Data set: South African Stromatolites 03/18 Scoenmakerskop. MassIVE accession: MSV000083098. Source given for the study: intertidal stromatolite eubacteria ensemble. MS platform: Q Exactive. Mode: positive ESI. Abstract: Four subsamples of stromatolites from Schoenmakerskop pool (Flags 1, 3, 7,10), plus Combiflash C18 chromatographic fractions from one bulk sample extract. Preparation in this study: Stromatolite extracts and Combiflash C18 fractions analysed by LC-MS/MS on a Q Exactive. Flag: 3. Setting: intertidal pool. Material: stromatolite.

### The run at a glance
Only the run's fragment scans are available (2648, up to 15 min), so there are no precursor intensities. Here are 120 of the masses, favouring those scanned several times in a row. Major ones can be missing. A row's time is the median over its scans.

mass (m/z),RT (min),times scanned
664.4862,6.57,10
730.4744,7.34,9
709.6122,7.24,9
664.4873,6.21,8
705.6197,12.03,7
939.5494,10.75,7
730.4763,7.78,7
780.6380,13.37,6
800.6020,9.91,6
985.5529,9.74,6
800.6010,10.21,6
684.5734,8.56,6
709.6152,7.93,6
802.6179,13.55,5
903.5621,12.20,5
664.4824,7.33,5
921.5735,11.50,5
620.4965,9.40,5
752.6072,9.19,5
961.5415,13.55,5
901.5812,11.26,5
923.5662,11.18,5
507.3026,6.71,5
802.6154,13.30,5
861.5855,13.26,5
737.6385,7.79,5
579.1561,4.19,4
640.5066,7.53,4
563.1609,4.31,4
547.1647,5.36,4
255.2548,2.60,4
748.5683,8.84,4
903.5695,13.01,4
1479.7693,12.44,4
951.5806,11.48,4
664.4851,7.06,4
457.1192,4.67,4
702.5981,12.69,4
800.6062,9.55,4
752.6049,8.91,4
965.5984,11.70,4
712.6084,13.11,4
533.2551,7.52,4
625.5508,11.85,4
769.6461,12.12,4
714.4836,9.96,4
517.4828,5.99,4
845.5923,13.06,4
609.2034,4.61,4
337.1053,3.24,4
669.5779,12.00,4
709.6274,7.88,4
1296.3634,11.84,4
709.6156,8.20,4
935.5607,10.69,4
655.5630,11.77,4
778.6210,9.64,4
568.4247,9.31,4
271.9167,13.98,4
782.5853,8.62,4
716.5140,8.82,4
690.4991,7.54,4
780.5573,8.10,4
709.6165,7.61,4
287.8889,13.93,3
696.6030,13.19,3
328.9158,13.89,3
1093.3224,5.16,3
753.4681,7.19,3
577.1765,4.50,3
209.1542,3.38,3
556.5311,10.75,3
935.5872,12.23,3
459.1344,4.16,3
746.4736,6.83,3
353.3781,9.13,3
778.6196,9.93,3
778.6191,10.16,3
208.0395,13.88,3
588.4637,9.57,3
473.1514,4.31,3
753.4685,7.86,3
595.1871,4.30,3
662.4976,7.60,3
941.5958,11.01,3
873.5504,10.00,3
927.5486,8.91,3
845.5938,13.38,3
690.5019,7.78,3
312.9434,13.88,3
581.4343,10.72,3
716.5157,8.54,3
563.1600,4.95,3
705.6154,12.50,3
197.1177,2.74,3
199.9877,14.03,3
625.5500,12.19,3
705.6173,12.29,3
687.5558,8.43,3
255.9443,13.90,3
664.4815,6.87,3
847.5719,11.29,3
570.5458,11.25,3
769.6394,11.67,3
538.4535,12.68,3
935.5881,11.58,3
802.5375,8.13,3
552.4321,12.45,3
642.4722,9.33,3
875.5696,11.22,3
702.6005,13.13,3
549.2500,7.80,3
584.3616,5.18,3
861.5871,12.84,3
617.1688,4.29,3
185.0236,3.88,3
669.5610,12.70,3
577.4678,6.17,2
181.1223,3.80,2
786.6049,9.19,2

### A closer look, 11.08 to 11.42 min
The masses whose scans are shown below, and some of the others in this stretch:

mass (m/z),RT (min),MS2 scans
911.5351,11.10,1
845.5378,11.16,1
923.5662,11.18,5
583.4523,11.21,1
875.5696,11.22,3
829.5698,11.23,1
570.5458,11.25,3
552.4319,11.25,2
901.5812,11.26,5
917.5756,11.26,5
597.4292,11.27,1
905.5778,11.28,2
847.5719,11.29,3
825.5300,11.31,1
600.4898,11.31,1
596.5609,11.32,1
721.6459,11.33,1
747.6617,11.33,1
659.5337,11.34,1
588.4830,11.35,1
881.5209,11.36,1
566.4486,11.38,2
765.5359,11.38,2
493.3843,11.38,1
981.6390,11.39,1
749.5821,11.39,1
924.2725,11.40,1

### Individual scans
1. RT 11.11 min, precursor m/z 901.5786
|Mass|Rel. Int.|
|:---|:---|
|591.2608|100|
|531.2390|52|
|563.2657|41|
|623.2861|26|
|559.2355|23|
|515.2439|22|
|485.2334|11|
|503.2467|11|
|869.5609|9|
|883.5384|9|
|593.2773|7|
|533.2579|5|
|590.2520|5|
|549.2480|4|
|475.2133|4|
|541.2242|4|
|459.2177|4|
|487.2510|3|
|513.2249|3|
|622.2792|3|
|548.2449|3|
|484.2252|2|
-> Ion C56H77N4O6+, likely [M+H]+ of C56H76N4O6; structure open. Estimated probability 0.94. Class: Tetrapyrroles and derivatives.
Peaks:
  531.2390 = C33H31N4O3+
  533.2579 = C33H33N4O3+
  549.2480 = C33H33N4O4+
  559.2355 = C34H31N4O4+
  563.2657 = C34H35N4O4+
  590.2520 = C37H36NO6+
  591.2608 = C35H35N4O5+
  593.2773 = C35H37N4O5+
  623.2861 = C36H39N4O6+
  869.5609 = C55H73N4O5+ (loss of CH4O)

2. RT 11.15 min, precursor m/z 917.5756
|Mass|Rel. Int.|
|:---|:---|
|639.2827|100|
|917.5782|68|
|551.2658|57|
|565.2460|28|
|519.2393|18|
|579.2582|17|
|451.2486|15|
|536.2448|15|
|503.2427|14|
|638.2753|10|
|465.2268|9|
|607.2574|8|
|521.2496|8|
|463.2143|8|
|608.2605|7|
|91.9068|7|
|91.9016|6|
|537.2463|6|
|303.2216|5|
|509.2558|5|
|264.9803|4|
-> Ion C56H77N4O7+, likely [M+H]+ of C56H76N4O7; structure open. Estimated probability 0.72. Class: Tetrapyrroles and derivatives. A better scan would help confirm this.
Possible structures for C56H76N4O7 [M+H]+ (probability):
  C=Cc1c(C)c2cc3nc(c4c5nc(cc6[nH]c(cc1[nH]2)c(C)c6CC)C(C)=C5C(=O)OC4(OC)C(=O)OC)C(CCC(=O)OCC=C(C)CCCC(C)CCCC(C)CCCC(C)C)C3C (0.29)
  C=Cc1c2[nH]c(c1C)C=C1N=C(C(=C(O)C(=O)OC)C3=NC(=CC4=NC(=C2)C(C)=C4CC)C(C)=C3C(=O)OC)C(CCC(=O)OCC=C(C)CCCC(C)CCCC(C)CCCC(C)C)C1C (0.20)
  none of these (0.51)
Peaks:
  536.2448 = C34H34NO5+
  551.2658 = C33H35N4O4+
  565.2460 = C33H33N4O5+
  579.2582 = C34H35N4O5+
  607.2574 = C35H35N4O6+
  638.2753 = C36H38N4O7+•
  639.2827 = C36H39N4O7+
  917.5782 = precursor

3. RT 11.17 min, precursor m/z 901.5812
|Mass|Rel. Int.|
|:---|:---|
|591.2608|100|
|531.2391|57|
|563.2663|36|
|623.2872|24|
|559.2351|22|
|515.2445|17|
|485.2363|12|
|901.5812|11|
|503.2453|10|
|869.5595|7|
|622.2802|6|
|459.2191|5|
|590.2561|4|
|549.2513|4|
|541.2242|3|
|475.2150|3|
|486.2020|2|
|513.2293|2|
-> Ion C56H77N4O6+, likely [M+H]+ of C56H76N4O6; structure open. Estimated probability 0.94. Class: Tetrapyrroles and derivatives.
Peaks:
  485.2363 = C32H29N4O+
  531.2391 = C33H31N4O3+
  559.2351 = C34H31N4O4+
  563.2663 = C34H35N4O4+
  590.2561 = C37H36NO6+
  591.2608 = C35H35N4O5+
  623.2872 = C36H39N4O6+
  869.5595 = C55H73N4O5+ (loss of CH4O)
  901.5812 = precursor

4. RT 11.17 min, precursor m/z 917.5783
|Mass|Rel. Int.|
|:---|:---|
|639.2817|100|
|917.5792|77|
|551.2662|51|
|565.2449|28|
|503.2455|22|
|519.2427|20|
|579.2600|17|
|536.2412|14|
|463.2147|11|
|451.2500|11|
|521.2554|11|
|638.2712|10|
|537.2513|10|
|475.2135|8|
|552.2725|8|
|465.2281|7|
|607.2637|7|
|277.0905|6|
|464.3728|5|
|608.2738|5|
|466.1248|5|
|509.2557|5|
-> Ion C56H77N4O7+, likely [M+H]+ of C56H76N4O7; structure open. Estimated probability 0.72. Class: Tetrapyrroles and derivatives. A better scan would help confirm this.
Possible structures for C56H76N4O7 [M+H]+ (probability):
  C=Cc1c(C)c2cc3nc(c4c5nc(cc6[nH]c(cc1[nH]2)c(C)c6CC)C(C)=C5C(=O)OC4(OC)C(=O)OC)C(CCC(=O)OCC=C(C)CCCC(C)CCCC(C)CCCC(C)C)C3C (0.29)
  C=Cc1c2[nH]c(c1C)C=C1N=C(C(=C(O)C(=O)OC)C3=NC(=CC4=NC(=C2)C(C)=C4CC)C(C)=C3C(=O)OC)C(CCC(=O)OCC=C(C)CCCC(C)CCCC(C)CCCC(C)C)C1C (0.20)
  none of these (0.51)
Peaks:
  519.2427 = C32H31N4O3+
  537.2513 = C32H33N4O4+
  551.2662 = C33H35N4O4+
  565.2449 = C33H33N4O5+
  579.2600 = C34H35N4O5+
  608.2738 = C36H38N3O6+
  638.2712 = C36H38N4O7+•
  639.2817 = C36H39N4O7+
  917.5792 = precursor

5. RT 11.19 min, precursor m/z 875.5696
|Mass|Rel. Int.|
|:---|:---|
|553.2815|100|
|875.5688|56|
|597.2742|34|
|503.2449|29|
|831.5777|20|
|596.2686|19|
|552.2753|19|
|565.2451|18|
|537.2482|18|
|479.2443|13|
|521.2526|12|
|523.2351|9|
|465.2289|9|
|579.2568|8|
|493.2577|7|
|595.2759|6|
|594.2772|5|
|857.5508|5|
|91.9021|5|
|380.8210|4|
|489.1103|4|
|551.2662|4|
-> Ion C54H75N4O6+, likely [M+H]+ of C54H74N4O6; structure open. Estimated probability 0.89. Class: Tetrapyrroles and derivatives. A better scan would help confirm this.
Peaks:
  523.2351 = C31H31N4O4+
  537.2482 = C32H33N4O4+
  552.2753 = C35H38NO5+
  553.2815 = C33H37N4O4+
  565.2451 = C33H33N4O5+
  597.2742 = C34H37N4O6+
  831.5777 = C53H75N4O4+ (loss of CO2)
  875.5688 = precursor

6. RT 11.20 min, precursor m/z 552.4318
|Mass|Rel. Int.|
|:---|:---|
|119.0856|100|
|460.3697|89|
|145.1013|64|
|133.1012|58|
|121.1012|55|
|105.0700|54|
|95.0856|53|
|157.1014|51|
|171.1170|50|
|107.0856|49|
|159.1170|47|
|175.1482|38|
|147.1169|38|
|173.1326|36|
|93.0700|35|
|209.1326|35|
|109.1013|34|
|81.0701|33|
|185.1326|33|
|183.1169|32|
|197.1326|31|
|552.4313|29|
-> Fragments with one fitting formula: 173.1326 C13H17+, 171.1170 C13H15+, 159.1170 C12H15+, 157.1014 C12H13+, 147.1169 C11H15+, 145.1013 C11H13+, 133.1012 C10H13+, 121.1012 C9H13+, 119.0856 C9H11+, 109.1013 C8H13+, 107.0856 C8H11+, 105.0700 C8H9+, 95.0856 C7H11+, 93.0700 C7H9+, 81.0701 C6H9+. No formula scored well. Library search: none.

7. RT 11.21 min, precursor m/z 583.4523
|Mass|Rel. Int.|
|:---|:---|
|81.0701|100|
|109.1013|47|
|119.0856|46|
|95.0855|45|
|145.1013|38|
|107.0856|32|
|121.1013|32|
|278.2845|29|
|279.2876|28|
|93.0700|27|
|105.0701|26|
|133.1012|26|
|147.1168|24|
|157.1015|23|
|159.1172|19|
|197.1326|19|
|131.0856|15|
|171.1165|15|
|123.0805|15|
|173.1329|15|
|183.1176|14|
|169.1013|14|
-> Fragments with one fitting formula: 173.1329 C13H17+, 171.1165 C13H15+, 169.1013 C13H13+, 159.1172 C12H15+, 157.1015 C12H13+, 147.1168 C11H15+, 145.1013 C11H13+, 133.1012 C10H13+, 131.0856 C10H11+, 121.1013 C9H13+, 119.0856 C9H11+, 109.1013 C8H13+, 107.0856 C8H11+, 105.0701 C8H9+, 95.0855 C7H11+, 93.0700 C7H9+, 81.0701 C6H9+. Candidate ion formulas, none certain: C41H59O2+, score 0.39. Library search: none.

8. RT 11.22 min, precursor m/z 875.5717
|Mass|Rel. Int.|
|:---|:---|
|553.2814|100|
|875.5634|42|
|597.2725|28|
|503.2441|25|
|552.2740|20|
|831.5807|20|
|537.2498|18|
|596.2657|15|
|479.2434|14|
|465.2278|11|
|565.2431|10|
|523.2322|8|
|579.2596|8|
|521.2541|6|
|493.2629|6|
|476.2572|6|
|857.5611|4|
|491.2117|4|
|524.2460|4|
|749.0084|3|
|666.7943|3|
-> Ion C54H75N4O6+, likely [M+H]+ of C54H74N4O6; structure open. Estimated probability 0.91. Class: Tetrapyrroles and derivatives.
Peaks:
  491.2117 = C30H27N4O3+
  493.2629 = C31H33N4O2+
  521.2541 = C32H33N4O3+
  523.2322 = C31H31N4O4+
  537.2498 = C32H33N4O4+
  552.2740 = C35H38NO5+
  553.2814 = C33H37N4O4+
  565.2431 = C33H33N4O5+
  579.2596 = C34H35N4O5+
  596.2657 = C34H36N4O6+•
  597.2725 = C34H37N4O6+
  831.5807 = C53H75N4O4+ (loss of CO2)
  857.5611 = C54H73N4O5+ (loss of H2O)
  875.5634 = precursor

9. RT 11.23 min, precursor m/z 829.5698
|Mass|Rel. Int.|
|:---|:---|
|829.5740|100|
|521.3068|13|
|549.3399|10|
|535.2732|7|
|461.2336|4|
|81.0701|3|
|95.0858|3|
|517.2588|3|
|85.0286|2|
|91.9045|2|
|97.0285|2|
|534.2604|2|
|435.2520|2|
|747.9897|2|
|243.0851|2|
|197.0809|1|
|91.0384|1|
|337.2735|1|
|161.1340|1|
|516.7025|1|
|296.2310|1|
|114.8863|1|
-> Fragments with one fitting formula: 95.0858 C7H11+, 91.0384 C3H7O3+, 85.0286 C4H5O2+, 81.0701 C6H9+. No formula scored well. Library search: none.

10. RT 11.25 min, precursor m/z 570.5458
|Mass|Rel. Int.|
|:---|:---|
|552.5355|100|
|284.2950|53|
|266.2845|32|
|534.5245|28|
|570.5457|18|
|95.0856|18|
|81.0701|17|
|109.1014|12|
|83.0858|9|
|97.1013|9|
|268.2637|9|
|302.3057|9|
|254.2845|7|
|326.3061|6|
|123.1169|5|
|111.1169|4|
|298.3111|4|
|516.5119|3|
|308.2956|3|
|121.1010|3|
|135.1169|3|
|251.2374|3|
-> Ion C35H72NO4+, likely [M+H]+ of C35H71NO4; structure open. Estimated probability 0.99.
Peaks:
  81.0701 = C6H9+
  83.0858 = C6H11+
  95.0856 = C7H11+
  97.1013 = C7H13+
  109.1014 = C8H13+
  123.1169 = C9H15+
  254.2845 = C17H36N+
  266.2845 = C18H36N+
  268.2637 = C17H34NO+
  284.2950 = C18H38NO+
  302.3057 = C18H40NO2+
  326.3061 = C20H40NO2+
  534.5245 = C35H68NO2+ (loss of 2 H2O)
  552.5355 = C35H70NO3+ (loss of H2O)
  570.5457 = precursor

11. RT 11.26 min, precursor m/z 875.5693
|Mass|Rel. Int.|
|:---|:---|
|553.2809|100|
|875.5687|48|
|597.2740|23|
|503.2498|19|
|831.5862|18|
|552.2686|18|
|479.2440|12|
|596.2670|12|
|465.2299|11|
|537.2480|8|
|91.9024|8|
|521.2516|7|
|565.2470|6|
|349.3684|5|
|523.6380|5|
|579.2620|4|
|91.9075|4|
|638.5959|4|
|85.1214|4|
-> Ion C54H75N4O6+, likely [M+H]+ of C54H74N4O6; structure open. Estimated probability 0.92. Class: Tetrapyrroles and derivatives.
Peaks:
  537.2480 = C32H33N4O4+
  553.2809 = C33H37N4O4+
  565.2470 = C33H33N4O5+
  579.2620 = C34H35N4O5+
  596.2670 = C34H36N4O6+•
  597.2740 = C34H37N4O6+
  875.5687 = precursor

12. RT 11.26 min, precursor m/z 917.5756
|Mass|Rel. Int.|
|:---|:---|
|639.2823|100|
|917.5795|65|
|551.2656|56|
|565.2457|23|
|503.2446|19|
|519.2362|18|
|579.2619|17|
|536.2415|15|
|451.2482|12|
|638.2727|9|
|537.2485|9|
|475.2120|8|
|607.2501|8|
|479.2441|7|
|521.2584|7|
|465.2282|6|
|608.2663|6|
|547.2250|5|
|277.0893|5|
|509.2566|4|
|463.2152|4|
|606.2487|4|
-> Best ion formula, uncertain: C56H77N4O7+. A better scan would help confirm this. Estimated probability 0.70.
Possible structures for C56H76N4O7 [M+H]+ (probability):
  C=Cc1c(C)c2cc3nc(c4c5nc(cc6[nH]c(cc1[nH]2)c(C)c6CC)C(C)=C5C(=O)OC4(OC)C(=O)OC)C(CCC(=O)OCC=C(C)CCCC(C)CCCC(C)CCCC(C)C)C3C (0.26)
  C=Cc1c2[nH]c(c1C)C=C1N=C(C(=C(O)C(=O)OC)C3=NC(=CC4=NC(=C2)C(C)=C4CC)C(C)=C3C(=O)OC)C(CCC(=O)OCC=C(C)CCCC(C)CCCC(C)CCCC(C)C)C1C (0.17)
  none of these (0.57)
Peaks:
  521.2584 = C32H33N4O3+
  537.2485 = C32H33N4O4+
  547.2250 = C34H31N2O5+
  551.2656 = C33H35N4O4+
  565.2457 = C33H33N4O5+
  579.2619 = C34H35N4O5+
  608.2663 = C37H38NO7+
  639.2823 = C36H39N4O7+
  917.5795 = precursor

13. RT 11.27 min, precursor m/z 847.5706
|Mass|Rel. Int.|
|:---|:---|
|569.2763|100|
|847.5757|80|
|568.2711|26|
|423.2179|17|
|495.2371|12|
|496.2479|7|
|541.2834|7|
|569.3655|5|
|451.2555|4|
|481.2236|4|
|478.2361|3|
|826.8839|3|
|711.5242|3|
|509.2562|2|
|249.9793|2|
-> Ion C53H75N4O5+, likely [M+H]+ of C53H74N4O5; structure open. A better scan would help confirm this. Estimated probability 0.75.
Peaks:
  481.2236 = C29H29N4O3+
  495.2371 = C30H31N4O3+
  496.2479 = C32H34NO4+
  541.2834 = C32H37N4O4+
  568.2711 = C33H36N4O5+•
  569.2763 = C33H37N4O5+
  847.5757 = precursor

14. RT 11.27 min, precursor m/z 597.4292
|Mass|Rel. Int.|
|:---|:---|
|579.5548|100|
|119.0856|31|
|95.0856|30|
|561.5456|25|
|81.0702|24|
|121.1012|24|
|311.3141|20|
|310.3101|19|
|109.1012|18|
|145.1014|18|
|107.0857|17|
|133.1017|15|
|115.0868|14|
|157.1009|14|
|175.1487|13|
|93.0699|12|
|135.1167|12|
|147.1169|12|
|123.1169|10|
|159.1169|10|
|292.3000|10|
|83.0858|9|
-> Fragments with one fitting formula: 159.1169 C12H15+, 157.1009 C12H13+, 147.1169 C11H15+, 145.1014 C11H13+, 135.1167 C10H15+, 133.1017 C10H13+, 123.1169 C9H15+, 121.1012 C9H13+, 119.0856 C9H11+, 115.0868 C5H11N2O+, 109.1012 C8H13+, 107.0857 C8H11+, 95.0856 C7H11+, 93.0699 C7H9+, 83.0858 C6H11+, 81.0702 C6H9+. No formula scored well. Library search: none.

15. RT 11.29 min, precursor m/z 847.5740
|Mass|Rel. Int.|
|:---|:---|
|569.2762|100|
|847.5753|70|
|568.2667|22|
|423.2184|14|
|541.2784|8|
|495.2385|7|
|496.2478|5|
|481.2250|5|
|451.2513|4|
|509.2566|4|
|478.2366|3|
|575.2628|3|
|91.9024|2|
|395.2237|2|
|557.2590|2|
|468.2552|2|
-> Ion C53H75N4O5+, likely [M+H]+ of C53H74N4O5; structure open. A better scan would help confirm this. Estimated probability 0.75.
Peaks:
  481.2250 = C29H29N4O3+
  495.2385 = C30H31N4O3+
  496.2478 = C32H34NO4+
  541.2784 = C32H37N4O4+
  568.2667 = C33H36N4O5+•
  569.2762 = C33H37N4O5+
  847.5753 = precursor

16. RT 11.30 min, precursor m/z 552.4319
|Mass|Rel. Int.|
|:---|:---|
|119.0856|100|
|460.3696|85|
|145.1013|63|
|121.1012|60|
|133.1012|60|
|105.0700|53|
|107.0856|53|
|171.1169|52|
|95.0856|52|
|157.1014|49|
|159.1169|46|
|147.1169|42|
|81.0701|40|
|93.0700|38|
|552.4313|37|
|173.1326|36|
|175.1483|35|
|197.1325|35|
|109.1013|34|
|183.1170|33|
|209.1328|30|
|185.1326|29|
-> Fragments with one fitting formula: 173.1326 C13H17+, 171.1169 C13H15+, 159.1169 C12H15+, 157.1014 C12H13+, 147.1169 C11H15+, 145.1013 C11H13+, 133.1012 C10H13+, 121.1012 C9H13+, 119.0856 C9H11+, 109.1013 C8H13+, 107.0856 C8H11+, 105.0700 C8H9+, 95.0856 C7H11+, 93.0700 C7H9+, 81.0701 C6H9+. No formula scored well. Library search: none.

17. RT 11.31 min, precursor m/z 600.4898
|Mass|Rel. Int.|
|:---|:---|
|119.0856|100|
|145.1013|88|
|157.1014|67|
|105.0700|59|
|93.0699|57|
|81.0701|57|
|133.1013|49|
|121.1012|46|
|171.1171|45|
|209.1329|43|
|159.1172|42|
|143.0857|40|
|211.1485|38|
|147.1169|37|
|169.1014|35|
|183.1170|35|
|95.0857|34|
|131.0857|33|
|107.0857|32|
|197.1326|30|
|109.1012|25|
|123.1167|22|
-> Fragments with one fitting formula: 171.1171 C13H15+, 169.1014 C13H13+, 159.1172 C12H15+, 157.1014 C12H13+, 147.1169 C11H15+, 145.1013 C11H13+, 143.0857 C11H11+, 133.1013 C10H13+, 131.0857 C10H11+, 123.1167 C9H15+, 121.1012 C9H13+, 119.0856 C9H11+, 109.1012 C8H13+, 107.0857 C8H11+, 105.0700 C8H9+, 95.0857 C7H11+, 93.0699 C7H9+, 81.0701 C6H9+. No formula scored well. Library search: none.

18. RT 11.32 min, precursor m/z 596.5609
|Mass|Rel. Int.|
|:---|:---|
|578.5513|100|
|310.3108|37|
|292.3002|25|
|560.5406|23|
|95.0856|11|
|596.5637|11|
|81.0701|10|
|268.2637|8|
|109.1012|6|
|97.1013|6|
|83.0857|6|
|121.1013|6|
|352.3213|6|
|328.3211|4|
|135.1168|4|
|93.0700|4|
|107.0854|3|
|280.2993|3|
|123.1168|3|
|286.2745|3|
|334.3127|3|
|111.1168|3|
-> [M+H]+ of Cer 37:1;O3, C37H73NO4. Estimated probability 0.95.
Peaks:
  81.0701 = C6H9+
  83.0857 = C6H11+
  95.0856 = C7H11+
  97.1013 = C7H13+
  109.1012 = C8H13+
  121.1013 = C9H13+
  268.2637 = C17H34NO+
  292.3002 = C20H38N+
  310.3108 = C20H40NO+
  328.3211 = C20H42NO2+
  352.3213 = C22H42NO2+
  560.5406 = C37H70NO2+ (loss of 2 H2O)
  578.5513 = C37H72NO3+ (loss of H2O)
  596.5637 = precursor

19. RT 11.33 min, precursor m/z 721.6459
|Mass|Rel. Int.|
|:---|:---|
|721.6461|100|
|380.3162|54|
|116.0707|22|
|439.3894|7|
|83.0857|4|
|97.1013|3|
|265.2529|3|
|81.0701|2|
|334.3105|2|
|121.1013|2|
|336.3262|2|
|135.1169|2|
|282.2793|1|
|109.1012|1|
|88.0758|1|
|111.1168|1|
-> Fragments with one fitting formula: 116.0707 C5H10NO2+, 97.1013 C7H13+, 83.0857 C6H11+. Candidate ion formulas, none certain: C44H85N2O5+, score 0.16. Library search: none.

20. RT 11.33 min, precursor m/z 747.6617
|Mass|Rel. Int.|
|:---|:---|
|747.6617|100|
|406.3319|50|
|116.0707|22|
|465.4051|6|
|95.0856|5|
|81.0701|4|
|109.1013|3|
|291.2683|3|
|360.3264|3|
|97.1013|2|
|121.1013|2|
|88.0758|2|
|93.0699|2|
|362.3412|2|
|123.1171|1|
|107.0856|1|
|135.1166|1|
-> Fragments with one fitting formula: 116.0707 C5H10NO2+, 109.1013 C8H13+, 95.0856 C7H11+, 81.0701 C6H9+. Candidate ion formulas, none certain: C46H87N2O5+, score 0.11. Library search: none.

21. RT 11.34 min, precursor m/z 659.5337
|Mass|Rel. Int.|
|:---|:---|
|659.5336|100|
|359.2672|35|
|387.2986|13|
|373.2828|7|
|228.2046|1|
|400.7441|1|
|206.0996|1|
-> Best ion formula, uncertain: C38H72N2NaO5+. This ion alone may not settle the call. Estimated probability 0.79.
Peaks:
  359.2672 = C20H36N2NaO2+
  373.2828 = C21H38N2NaO2+
  387.2986 = C22H40N2NaO2+
  659.5336 = precursor

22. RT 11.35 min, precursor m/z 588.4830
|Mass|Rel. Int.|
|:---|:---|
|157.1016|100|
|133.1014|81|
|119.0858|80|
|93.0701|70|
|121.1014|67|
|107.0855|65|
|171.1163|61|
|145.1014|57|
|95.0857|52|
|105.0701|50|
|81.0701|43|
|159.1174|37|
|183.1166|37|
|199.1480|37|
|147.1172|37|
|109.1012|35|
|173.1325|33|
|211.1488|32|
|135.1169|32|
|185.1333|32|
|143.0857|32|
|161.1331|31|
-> Candidate ion formulas, none certain: C33H66NO7+, score 0.66. Under C33H66NO7+: assigned ions: 211.1488 C16H19+, 199.1480 C15H19+, 185.1333 C14H17+, 183.1166 C14H15+, 173.1325 C13H17+, 171.1163 C13H15+, 161.1331 C12H17+, 159.1174 C12H15+, 157.1016 C12H13+, 147.1172 C11H15+, 145.1014 C11H13+, 143.0857 C11H11+, 135.1169 C10H15+, 133.1014 C10H13+, 121.1014 C9H13+, 119.0858 C9H11+, 109.1012 C8H13+, 107.0855 C8H11+, 105.0701 C8H9+, 95.0857 C7H11+, 93.0701 C7H9+, 81.0701 C6H9+. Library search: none.

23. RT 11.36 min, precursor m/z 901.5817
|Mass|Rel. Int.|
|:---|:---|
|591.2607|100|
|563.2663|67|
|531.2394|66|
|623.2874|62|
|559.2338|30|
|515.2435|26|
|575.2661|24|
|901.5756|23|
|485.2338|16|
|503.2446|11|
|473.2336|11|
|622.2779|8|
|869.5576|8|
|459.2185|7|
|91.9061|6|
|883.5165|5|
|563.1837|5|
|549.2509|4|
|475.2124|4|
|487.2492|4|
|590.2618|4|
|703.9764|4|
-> Ion C56H77N4O6+, likely [M+H]+ of C56H76N4O6; structure open. Estimated probability 0.92. Class: Tetrapyrroles and derivatives.
Peaks:
  531.2394 = C33H31N4O3+
  549.2509 = C33H33N4O4+
  559.2338 = C34H31N4O4+
  563.2663 = C34H35N4O4+
  575.2661 = C35H35N4O4+
  591.2607 = C35H35N4O5+
  623.2874 = C36H39N4O6+
  869.5576 = C55H73N4O5+ (loss of CH4O)
  901.5756 = precursor

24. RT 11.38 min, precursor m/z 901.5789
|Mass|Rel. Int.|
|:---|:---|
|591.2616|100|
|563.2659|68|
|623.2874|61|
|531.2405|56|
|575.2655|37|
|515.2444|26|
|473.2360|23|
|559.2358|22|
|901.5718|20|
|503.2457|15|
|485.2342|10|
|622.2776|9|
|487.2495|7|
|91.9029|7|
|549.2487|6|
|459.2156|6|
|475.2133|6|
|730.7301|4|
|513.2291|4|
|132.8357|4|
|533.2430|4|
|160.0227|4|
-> Ion C56H77N4O6+, likely [M+H]+ of C56H76N4O6; structure open. Estimated probability 0.92.
Peaks:
  531.2405 = C33H31N4O3+
  549.2487 = C33H33N4O4+
  559.2358 = C34H31N4O4+
  563.2659 = C34H35N4O4+
  575.2655 = C35H35N4O4+
  591.2616 = C35H35N4O5+
  623.2874 = C36H39N4O6+

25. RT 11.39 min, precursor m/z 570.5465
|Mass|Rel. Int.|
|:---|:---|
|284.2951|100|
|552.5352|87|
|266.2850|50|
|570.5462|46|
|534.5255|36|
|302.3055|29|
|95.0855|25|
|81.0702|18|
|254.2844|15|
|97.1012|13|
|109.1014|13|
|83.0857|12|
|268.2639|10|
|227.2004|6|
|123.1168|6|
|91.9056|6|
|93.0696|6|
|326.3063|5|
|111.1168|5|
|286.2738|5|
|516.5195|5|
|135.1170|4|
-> Ion C35H72NO4+, likely [M+H]+ of C35H71NO4; structure open. Estimated probability 0.98.
Peaks:
  81.0702 = C6H9+
  83.0857 = C6H11+
  93.0696 = C7H9+
  95.0855 = C7H11+
  97.1012 = C7H13+
  109.1014 = C8H13+
  111.1168 = C8H15+
  123.1168 = C9H15+
  135.1170 = C10H15+
  227.2004 = C14H27O2+
  254.2844 = C17H36N+
  266.2850 = C18H36N+
  268.2639 = C17H34NO+
  284.2951 = C18H38NO+
  286.2738 = C17H36NO2+
  302.3055 = C18H40NO2+
  326.3063 = C20H40NO2+
  534.5255 = C35H68NO2+ (loss of 2 H2O)
  552.5352 = C35H70NO3+ (loss of H2O)
  570.5462 = precursor

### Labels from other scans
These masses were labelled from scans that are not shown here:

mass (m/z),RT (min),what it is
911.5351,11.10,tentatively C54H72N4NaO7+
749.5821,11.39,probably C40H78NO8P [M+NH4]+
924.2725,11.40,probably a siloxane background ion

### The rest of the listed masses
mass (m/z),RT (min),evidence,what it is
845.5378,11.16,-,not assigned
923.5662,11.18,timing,probably [M+Na]+ of the molecule that gives 901.5812 (C56H76N4O6)
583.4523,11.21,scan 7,not assigned
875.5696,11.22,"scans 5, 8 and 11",probably C54H74N4O6 [M+H]+
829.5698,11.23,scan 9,not assigned
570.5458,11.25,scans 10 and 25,probably C35H71NO4 [M+H]+
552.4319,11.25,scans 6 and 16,not assigned
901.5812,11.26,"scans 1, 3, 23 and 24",probably C56H76N4O6 [M+H]+
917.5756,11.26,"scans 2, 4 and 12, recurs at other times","probably C56H76N4O7 [M+H]+ (perhaps background, or a peak's tail)"
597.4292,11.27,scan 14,not assigned
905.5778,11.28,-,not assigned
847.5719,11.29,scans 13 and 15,probably C53H74N4O5 [M+H]+
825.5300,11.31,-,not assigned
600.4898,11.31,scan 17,not assigned
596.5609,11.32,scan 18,"Cer 37:1;O3, C37H73NO4 [M+H]+"
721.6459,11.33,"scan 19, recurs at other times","not assigned (perhaps background, or a peak's tail)"
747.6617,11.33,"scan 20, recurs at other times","not assigned (perhaps background, or a peak's tail)"
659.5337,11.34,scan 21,tentatively C38H72N2NaO5+
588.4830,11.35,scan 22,not assigned
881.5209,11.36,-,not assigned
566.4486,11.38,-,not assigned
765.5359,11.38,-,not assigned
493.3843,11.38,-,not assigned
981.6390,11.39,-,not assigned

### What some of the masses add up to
- At 11.26 min, 2 masses probably come from one molecule, C56H76N4O6: 901.5812 [M+H]+ and 923.5662 [M+Na]+.